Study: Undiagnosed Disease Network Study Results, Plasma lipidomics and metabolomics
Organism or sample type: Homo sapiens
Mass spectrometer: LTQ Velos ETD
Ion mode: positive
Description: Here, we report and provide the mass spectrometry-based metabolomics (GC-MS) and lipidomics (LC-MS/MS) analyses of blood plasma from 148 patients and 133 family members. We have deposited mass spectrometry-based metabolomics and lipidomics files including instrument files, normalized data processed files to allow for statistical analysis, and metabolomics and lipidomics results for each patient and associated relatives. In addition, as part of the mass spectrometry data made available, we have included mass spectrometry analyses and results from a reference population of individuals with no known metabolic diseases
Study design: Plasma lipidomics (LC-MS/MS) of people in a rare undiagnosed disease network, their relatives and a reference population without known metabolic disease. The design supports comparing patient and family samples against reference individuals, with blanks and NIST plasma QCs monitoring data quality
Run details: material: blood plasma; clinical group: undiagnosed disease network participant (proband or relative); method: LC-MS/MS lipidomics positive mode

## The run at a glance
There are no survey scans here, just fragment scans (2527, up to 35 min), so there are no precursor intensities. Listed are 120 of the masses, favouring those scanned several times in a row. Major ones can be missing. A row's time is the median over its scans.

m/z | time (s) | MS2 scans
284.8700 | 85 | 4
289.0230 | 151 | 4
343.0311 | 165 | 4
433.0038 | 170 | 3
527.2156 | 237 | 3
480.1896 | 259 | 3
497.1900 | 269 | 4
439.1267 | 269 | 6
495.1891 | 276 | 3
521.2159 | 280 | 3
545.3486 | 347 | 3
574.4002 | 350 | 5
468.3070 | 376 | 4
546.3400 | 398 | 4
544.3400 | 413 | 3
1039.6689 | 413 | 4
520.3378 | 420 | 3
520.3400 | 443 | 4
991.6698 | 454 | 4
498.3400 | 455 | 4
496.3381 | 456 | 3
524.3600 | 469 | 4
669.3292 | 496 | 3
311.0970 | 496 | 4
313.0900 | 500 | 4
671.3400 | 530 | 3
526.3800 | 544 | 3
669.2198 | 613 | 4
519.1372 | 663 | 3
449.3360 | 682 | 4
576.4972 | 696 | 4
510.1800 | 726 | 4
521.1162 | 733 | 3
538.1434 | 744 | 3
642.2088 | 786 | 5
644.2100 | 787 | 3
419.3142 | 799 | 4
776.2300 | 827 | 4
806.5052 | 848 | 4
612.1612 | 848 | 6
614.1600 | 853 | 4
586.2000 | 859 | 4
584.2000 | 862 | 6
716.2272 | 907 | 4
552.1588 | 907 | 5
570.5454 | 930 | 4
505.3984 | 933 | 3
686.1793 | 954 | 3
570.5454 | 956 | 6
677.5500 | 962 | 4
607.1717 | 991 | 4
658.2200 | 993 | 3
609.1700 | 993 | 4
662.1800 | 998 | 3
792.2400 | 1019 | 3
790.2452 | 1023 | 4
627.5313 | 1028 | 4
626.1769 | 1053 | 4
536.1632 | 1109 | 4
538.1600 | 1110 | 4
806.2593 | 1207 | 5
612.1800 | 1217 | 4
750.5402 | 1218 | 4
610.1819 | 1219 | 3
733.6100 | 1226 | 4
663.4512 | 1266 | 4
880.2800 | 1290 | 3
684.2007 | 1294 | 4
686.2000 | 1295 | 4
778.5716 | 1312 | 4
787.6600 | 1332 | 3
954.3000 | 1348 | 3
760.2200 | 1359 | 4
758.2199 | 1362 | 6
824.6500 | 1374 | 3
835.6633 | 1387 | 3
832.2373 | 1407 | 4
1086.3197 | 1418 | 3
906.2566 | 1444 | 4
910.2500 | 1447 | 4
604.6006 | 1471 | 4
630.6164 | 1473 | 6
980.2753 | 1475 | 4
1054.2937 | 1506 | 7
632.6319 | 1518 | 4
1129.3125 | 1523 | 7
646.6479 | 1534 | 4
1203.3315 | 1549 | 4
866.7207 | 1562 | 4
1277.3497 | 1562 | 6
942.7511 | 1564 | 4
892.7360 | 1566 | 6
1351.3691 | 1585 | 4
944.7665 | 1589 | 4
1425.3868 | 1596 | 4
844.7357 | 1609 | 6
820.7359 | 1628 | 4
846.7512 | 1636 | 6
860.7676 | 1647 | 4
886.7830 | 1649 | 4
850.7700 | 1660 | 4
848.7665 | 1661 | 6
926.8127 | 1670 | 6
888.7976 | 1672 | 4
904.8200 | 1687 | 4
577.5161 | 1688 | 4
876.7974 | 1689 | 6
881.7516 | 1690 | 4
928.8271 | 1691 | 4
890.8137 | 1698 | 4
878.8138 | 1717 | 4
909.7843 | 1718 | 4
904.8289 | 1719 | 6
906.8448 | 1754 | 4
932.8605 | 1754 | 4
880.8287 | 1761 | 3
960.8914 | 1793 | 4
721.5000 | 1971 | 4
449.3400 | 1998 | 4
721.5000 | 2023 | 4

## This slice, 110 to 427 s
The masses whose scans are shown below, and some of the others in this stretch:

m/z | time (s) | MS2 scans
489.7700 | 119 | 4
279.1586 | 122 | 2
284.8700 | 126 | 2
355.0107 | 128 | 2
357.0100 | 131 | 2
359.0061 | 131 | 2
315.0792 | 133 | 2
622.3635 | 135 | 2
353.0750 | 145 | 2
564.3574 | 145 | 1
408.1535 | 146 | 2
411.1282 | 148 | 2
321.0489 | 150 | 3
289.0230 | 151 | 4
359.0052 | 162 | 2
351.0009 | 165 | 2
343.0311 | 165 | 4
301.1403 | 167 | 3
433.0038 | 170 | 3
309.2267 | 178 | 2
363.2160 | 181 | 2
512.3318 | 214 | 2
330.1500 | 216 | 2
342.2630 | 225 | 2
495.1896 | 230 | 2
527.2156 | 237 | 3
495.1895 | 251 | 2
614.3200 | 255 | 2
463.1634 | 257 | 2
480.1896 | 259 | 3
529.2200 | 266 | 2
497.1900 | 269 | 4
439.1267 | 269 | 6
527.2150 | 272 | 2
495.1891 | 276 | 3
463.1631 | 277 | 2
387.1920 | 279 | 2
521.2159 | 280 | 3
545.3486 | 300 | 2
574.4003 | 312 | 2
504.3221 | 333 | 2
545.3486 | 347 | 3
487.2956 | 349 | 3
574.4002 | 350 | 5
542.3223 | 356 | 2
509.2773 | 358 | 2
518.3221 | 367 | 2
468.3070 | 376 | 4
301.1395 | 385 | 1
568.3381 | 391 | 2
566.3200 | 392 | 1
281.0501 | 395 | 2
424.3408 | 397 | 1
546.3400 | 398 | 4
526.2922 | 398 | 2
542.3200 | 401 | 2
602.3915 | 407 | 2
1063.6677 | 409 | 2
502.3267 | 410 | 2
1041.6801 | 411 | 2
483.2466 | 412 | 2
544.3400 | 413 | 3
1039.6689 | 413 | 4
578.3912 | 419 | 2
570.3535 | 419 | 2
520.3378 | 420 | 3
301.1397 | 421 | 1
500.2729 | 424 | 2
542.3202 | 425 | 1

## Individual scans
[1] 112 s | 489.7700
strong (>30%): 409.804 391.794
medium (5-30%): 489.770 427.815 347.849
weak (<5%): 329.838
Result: Reads as inorganic or metal-containing ion. Confidence 0.80.

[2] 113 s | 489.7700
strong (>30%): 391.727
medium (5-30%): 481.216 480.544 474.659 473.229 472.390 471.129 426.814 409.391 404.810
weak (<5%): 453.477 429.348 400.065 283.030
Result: Reads as inorganic or metal-containing ion. This scan alone may not settle the call. Confidence 0.78.

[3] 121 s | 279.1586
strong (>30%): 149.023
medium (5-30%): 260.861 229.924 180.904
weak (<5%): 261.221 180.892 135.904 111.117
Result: Ion C16H23O4+, likely [M+H]+ of C16H22O4; structure open. Confidence 0.87. Likely class: Benzene and substituted derivatives.
Peak formulas, by exact mass:
- 149.023 C8H5O3+

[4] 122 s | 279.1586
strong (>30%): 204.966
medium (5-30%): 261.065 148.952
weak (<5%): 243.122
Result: Ion formula probably C16H23O4+. This scan alone may not settle the call. Some main peaks are unassigned, so the spectrum may be mixed.

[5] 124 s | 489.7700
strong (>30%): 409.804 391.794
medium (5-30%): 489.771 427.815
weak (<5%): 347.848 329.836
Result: Reads as inorganic or metal-containing ion. Confidence 0.80.

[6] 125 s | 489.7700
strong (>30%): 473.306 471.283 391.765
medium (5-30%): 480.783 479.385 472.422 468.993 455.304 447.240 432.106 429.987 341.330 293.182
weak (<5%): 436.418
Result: Reads as inorganic or metal-containing ion. This scan alone may not settle the call. Confidence 0.78.

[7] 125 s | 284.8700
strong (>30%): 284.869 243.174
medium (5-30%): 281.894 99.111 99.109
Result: Reads as inorganic or metal-containing ion. This scan alone may not settle the call. Confidence 0.75.

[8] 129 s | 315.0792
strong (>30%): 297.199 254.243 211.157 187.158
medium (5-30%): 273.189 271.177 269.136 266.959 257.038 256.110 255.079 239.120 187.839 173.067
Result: The ion is C10H16N2NaO8+. This ion alone may not settle the call. Some main peaks are unassigned, so the spectrum may be mixed.

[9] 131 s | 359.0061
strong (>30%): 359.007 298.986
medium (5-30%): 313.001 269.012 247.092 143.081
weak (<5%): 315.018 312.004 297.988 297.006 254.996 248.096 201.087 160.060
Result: Precursor loses CH2O2 to 313.001, C2H4O2 to 298.986. Small ions: 143.081 C6H11N2O2+.

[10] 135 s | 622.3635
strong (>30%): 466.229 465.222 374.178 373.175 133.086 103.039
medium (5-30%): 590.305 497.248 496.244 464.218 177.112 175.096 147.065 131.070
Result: Small ions: 133.086 C6H13O3+, 131.070 C6H11O3+, 103.039 C4H7O3+. Often a marker: 133.086 (polyethylene glycol unit); isomers are possible.

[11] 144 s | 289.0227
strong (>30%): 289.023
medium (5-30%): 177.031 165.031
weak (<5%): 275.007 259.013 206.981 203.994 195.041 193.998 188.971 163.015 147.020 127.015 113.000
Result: Likely COP1(=O)OCC2(CO1)COP(=O)(OC)OC2 (C7H14O8P2, [M+H]+). Confidence 0.78.
Peak formulas, by exact mass:
- 113.000 CH6O4P+
- 127.015 C2H8O4P+
- 147.020 C5H8O3P+
- 163.015 C5H8O4P+
- 165.031 C5H10O4P+
- 177.031 C6H10O4P+
- 188.971 C2H7O6P2+
- 195.041 C6H12O5P+ (loss of CH3O3P)
- 206.981 C2H9O7P2+ (loss of C5H6O)
- 259.013 C6H13O7P2+ (loss of CH2O)
- 275.007 C6H13O8P2+ (loss of CH2)
- 289.023 C7H15O8P2+ (precursor)
Candidates for C7H14O8P2 [M+H]+, with the chance of each:
- 78% COP1(=O)OCC2(CO1)COP(=O)(OC)OC2
- 22% not listed

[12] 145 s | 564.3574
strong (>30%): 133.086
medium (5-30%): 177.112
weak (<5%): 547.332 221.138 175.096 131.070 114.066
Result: dodecaethylene glycol, OCCOCCOCCOCCOCCOCCOCCOCCOCCOCCOCCOCCO; C24H50O13, [M+NH4]+. No standard was run. Confidence 0.92. Likely class: Organooxygen compounds.
Peak formulas, by exact mass:
- 131.070 C6H11O3+
- 133.086 C6H13O3+ (piece *CCOCCOCCO)
- 177.112 C8H17O4+ (piece *CCOCCOCCOCCO)
Candidates for C24H50O13 [M+NH4]+, with the chance of each:
- 92% dodecaethylene glycol, OCCOCCOCCOCCOCCOCCOCCOCCOCCOCCOCCOCCO
- 8% not listed

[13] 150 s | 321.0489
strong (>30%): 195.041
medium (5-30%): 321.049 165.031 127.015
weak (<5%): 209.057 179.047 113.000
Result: Tentative formulas, best first: C8H19O9P2+ 0.80; C14H15ClNaO5+ 0.14. The first would be C8H18O9P2 as [M+H]+. Assuming C8H19O9P2+: assigned ions: 195.041 C6H12O5P+, 165.031 C5H10O4P+, 127.015 C2H8O4P+.

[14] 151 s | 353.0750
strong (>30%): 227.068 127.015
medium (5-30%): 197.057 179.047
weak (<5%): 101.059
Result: Ion C9H23O10P2+, likely [M+H]+ of C9H22O10P2; structure open. Confidence 0.83.
Peak formulas, by exact mass:
- 127.015 C2H8O4P+
- 179.047 C6H12O4P+
- 197.057 C6H14O5P+
- 227.068 C7H16O6P+
Candidates for C9H22O10P2 [M+H]+, with the chance of each:
- 18% COP(=O)(OC)OCC(CO)(CO)COP(=O)(OC)OC (in silico)
- 82% not listed

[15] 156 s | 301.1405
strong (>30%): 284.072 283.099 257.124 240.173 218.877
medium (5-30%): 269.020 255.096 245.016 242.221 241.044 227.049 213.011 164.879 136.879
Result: Ion formula probably C16H22NaO4+. This scan alone may not settle the call. Some main peaks are unassigned, so the spectrum may be mixed.

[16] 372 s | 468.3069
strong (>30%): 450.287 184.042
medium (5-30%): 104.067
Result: Ion formula probably C22H47NO7P+. This scan alone may not settle the call. Some main peaks are unassigned, so the spectrum may be mixed.

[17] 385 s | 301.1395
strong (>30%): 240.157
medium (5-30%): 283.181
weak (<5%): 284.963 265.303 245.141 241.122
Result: The ion is C16H22NaO4+. This ion alone may not settle the call.

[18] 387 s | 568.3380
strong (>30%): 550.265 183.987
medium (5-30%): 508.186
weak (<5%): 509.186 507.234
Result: Ion formula probably C30H51NO7P+. This scan alone may not settle the call. Some main peaks are unassigned, so the spectrum may be mixed.

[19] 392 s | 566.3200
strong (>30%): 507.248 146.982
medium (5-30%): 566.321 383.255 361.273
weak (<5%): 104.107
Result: Likely the lipid LPC 20:4 (C28H50NO7P, [M+Na]+). Confidence 0.89.
Peak formulas, by exact mass:
- 146.982 C2H5NaO4P+
- 361.273 C23H37O3+
- 507.248 C25H41NaO7P+ (loss of C3H9N)
- 566.321 C28H50NNaO7P+ (precursor)

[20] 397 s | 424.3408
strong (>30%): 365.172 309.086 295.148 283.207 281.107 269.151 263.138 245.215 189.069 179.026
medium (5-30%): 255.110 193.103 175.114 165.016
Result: Ion formula probably C25H46NO4+.

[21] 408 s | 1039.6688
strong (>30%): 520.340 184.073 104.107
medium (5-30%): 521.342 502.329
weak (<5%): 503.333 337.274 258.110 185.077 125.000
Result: Ion formula probably C52H101N2O14P2+. Confidence 0.84. Likely class: Glycerophospholipids.
Peak formulas, by exact mass:
- 104.107 C5H14NO+
- 184.073 C5H15NO4P+

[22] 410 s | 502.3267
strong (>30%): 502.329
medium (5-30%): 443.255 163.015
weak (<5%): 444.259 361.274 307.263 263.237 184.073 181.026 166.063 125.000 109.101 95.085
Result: Ion formula probably C26H49NO6P+. Confidence 0.88.
Peak formulas, by exact mass:
- 95.085 C7H11+
- 125.000 C2H6O4P+
- 163.015 C5H8O4P+
- 166.063 C5H13NO3P+
- 181.026 C5H10O5P+
- 184.073 C5H15NO4P+
- 361.274 C23H37O3+
- 443.255 C23H40O6P+ (loss of C3H9N)
- 502.329 C26H49NO6P+ (precursor)

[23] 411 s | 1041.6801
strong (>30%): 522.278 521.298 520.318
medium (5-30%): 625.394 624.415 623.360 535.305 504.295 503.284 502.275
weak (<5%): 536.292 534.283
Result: Ion formula probably C52H101N2O14P2+. The selected precursor is its M+2 isotope peak.

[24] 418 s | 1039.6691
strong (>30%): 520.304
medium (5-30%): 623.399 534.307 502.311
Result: Ion formula probably C52H101N2O14P2+. This scan alone may not settle the call. Some main peaks are unassigned, so the spectrum may be mixed.

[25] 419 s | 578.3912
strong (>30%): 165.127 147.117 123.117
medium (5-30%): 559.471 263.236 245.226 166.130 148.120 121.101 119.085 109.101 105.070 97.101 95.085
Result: Small ions: 165.127 C11H17O+, 147.117 C11H15+, 123.117 C9H15+, 121.101 C9H13+, 119.085 C9H11+, 109.101 C8H13+, 105.070 C8H9+, 97.101 C7H13+, 95.085 C7H11+.

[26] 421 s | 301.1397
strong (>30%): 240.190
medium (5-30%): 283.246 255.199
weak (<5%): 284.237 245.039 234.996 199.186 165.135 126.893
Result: Ion formula probably C16H22NaO4+. This scan alone may not settle the call.

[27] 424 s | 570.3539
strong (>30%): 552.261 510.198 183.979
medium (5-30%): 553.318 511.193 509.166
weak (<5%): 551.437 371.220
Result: Ion formula probably C30H53NO7P+. This scan alone may not settle the call. Some main peaks are unassigned, so the spectrum may be mixed.

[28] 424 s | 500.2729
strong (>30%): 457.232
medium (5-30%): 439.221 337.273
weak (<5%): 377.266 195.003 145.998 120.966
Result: A weak lead: LPE 18:2, C23H44NO7P, [M+Na]+. Confidence 0.53.
Peak formulas, by exact mass:
- 337.273 C21H37O3+
- 439.221 C21H37NaO6P+ (loss of C2H7NO)
- 457.232 C21H39NaO7P+ (loss of C2H5N)

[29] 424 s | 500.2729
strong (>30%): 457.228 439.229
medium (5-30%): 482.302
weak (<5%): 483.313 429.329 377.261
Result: The ion is C23H44NNaO7P+. This scan alone may not settle the call. Some main peaks are unassigned, so the spectrum may be mixed.

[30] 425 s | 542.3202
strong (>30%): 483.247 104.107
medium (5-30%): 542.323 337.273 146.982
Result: Ion C26H50NNaO7P+, likely [M+Na]+ of C26H50NO7P; structure open. Confidence 0.97. Likely class: Glycerophospholipids.
Peak formulas, by exact mass:
- 104.107 C5H14NO+
- 146.982 C2H5NaO4P+
- 337.273 C21H37O3+
- 483.247 C23H41NaO7P+ (loss of C3H9N)
- 542.323 C26H50NNaO7P+ (precursor)

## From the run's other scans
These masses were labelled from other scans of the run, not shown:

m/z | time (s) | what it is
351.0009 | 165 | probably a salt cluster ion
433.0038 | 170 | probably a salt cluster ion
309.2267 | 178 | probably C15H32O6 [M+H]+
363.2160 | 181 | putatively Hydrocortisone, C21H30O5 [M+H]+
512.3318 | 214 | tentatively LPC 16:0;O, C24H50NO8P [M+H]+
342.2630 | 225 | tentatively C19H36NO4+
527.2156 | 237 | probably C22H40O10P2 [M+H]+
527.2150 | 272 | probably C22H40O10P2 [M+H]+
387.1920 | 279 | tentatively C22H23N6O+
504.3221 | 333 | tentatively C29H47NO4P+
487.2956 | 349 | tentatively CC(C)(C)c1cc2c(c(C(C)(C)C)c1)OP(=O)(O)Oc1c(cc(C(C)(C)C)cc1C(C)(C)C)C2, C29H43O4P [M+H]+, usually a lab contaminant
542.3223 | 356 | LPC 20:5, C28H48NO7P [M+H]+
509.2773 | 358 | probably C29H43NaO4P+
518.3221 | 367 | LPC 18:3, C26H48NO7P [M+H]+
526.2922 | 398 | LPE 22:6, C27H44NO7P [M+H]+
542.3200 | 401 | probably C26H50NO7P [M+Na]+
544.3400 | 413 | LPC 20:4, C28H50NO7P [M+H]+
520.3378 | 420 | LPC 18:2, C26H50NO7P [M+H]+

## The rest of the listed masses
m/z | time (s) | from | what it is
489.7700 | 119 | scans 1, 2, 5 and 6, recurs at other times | probably an inorganic or metal-containing ion (perhaps background, or a peak's tail)
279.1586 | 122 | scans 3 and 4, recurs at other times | probably C16H22O4 [M+H]+ (perhaps background, or a peak's tail)
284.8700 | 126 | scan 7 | probably an inorganic or metal-containing ion
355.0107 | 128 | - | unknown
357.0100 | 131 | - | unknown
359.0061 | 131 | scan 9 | unknown
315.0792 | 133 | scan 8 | probably C10H16N2NaO8+ (the spectrum may be mixed)
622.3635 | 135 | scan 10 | unknown
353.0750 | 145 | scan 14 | probably C9H22O10P2 [M+H]+
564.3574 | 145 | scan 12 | dodecaethylene glycol, C24H50O13 [M+NH4]+, usually a lab contaminant
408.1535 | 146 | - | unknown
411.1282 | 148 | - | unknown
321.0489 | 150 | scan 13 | unknown
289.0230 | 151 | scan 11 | likely COP1(=O)OCC2(CO1)COP(=O)(OC)OC2, C7H14O8P2 [M+H]+, usually a lab contaminant
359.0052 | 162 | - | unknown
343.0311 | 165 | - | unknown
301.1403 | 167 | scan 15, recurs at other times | tentatively C16H22NaO4+ (the spectrum may be mixed) (perhaps background, or a peak's tail)
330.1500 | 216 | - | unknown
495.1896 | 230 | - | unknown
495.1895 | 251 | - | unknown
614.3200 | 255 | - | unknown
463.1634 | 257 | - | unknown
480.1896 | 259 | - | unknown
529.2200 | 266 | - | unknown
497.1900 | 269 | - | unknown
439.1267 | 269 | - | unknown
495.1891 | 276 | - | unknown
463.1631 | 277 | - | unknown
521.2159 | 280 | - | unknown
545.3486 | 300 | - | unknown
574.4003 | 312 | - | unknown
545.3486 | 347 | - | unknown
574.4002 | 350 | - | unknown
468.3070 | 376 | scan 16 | tentatively C22H47NO7P+ (the spectrum may be mixed)
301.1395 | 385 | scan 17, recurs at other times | probably C16H22NaO4+ (perhaps background, or a peak's tail)
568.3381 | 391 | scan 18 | tentatively C30H51NO7P+ (the spectrum may be mixed)
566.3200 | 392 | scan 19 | likely LPC 20:4, C28H50NO7P [M+Na]+
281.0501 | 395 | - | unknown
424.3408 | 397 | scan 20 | tentatively C25H46NO4+
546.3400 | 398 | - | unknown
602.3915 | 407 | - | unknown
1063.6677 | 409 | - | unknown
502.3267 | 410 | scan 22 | tentatively C26H49NO6P+
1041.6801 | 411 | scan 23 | perhaps an isotope peak of C52H101N2O14P2+
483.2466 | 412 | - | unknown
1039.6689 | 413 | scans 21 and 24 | tentatively C52H101N2O14P2+
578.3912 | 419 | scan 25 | unknown
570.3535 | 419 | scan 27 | tentatively C30H53NO7P+ (the spectrum may be mixed)
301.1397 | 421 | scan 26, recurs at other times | tentatively C16H22NaO4+ (perhaps background, or a peak's tail)
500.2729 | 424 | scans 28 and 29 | tentatively LPE 18:2, C23H44NO7P [M+Na]+
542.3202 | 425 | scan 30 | probably C26H50NO7P [M+Na]+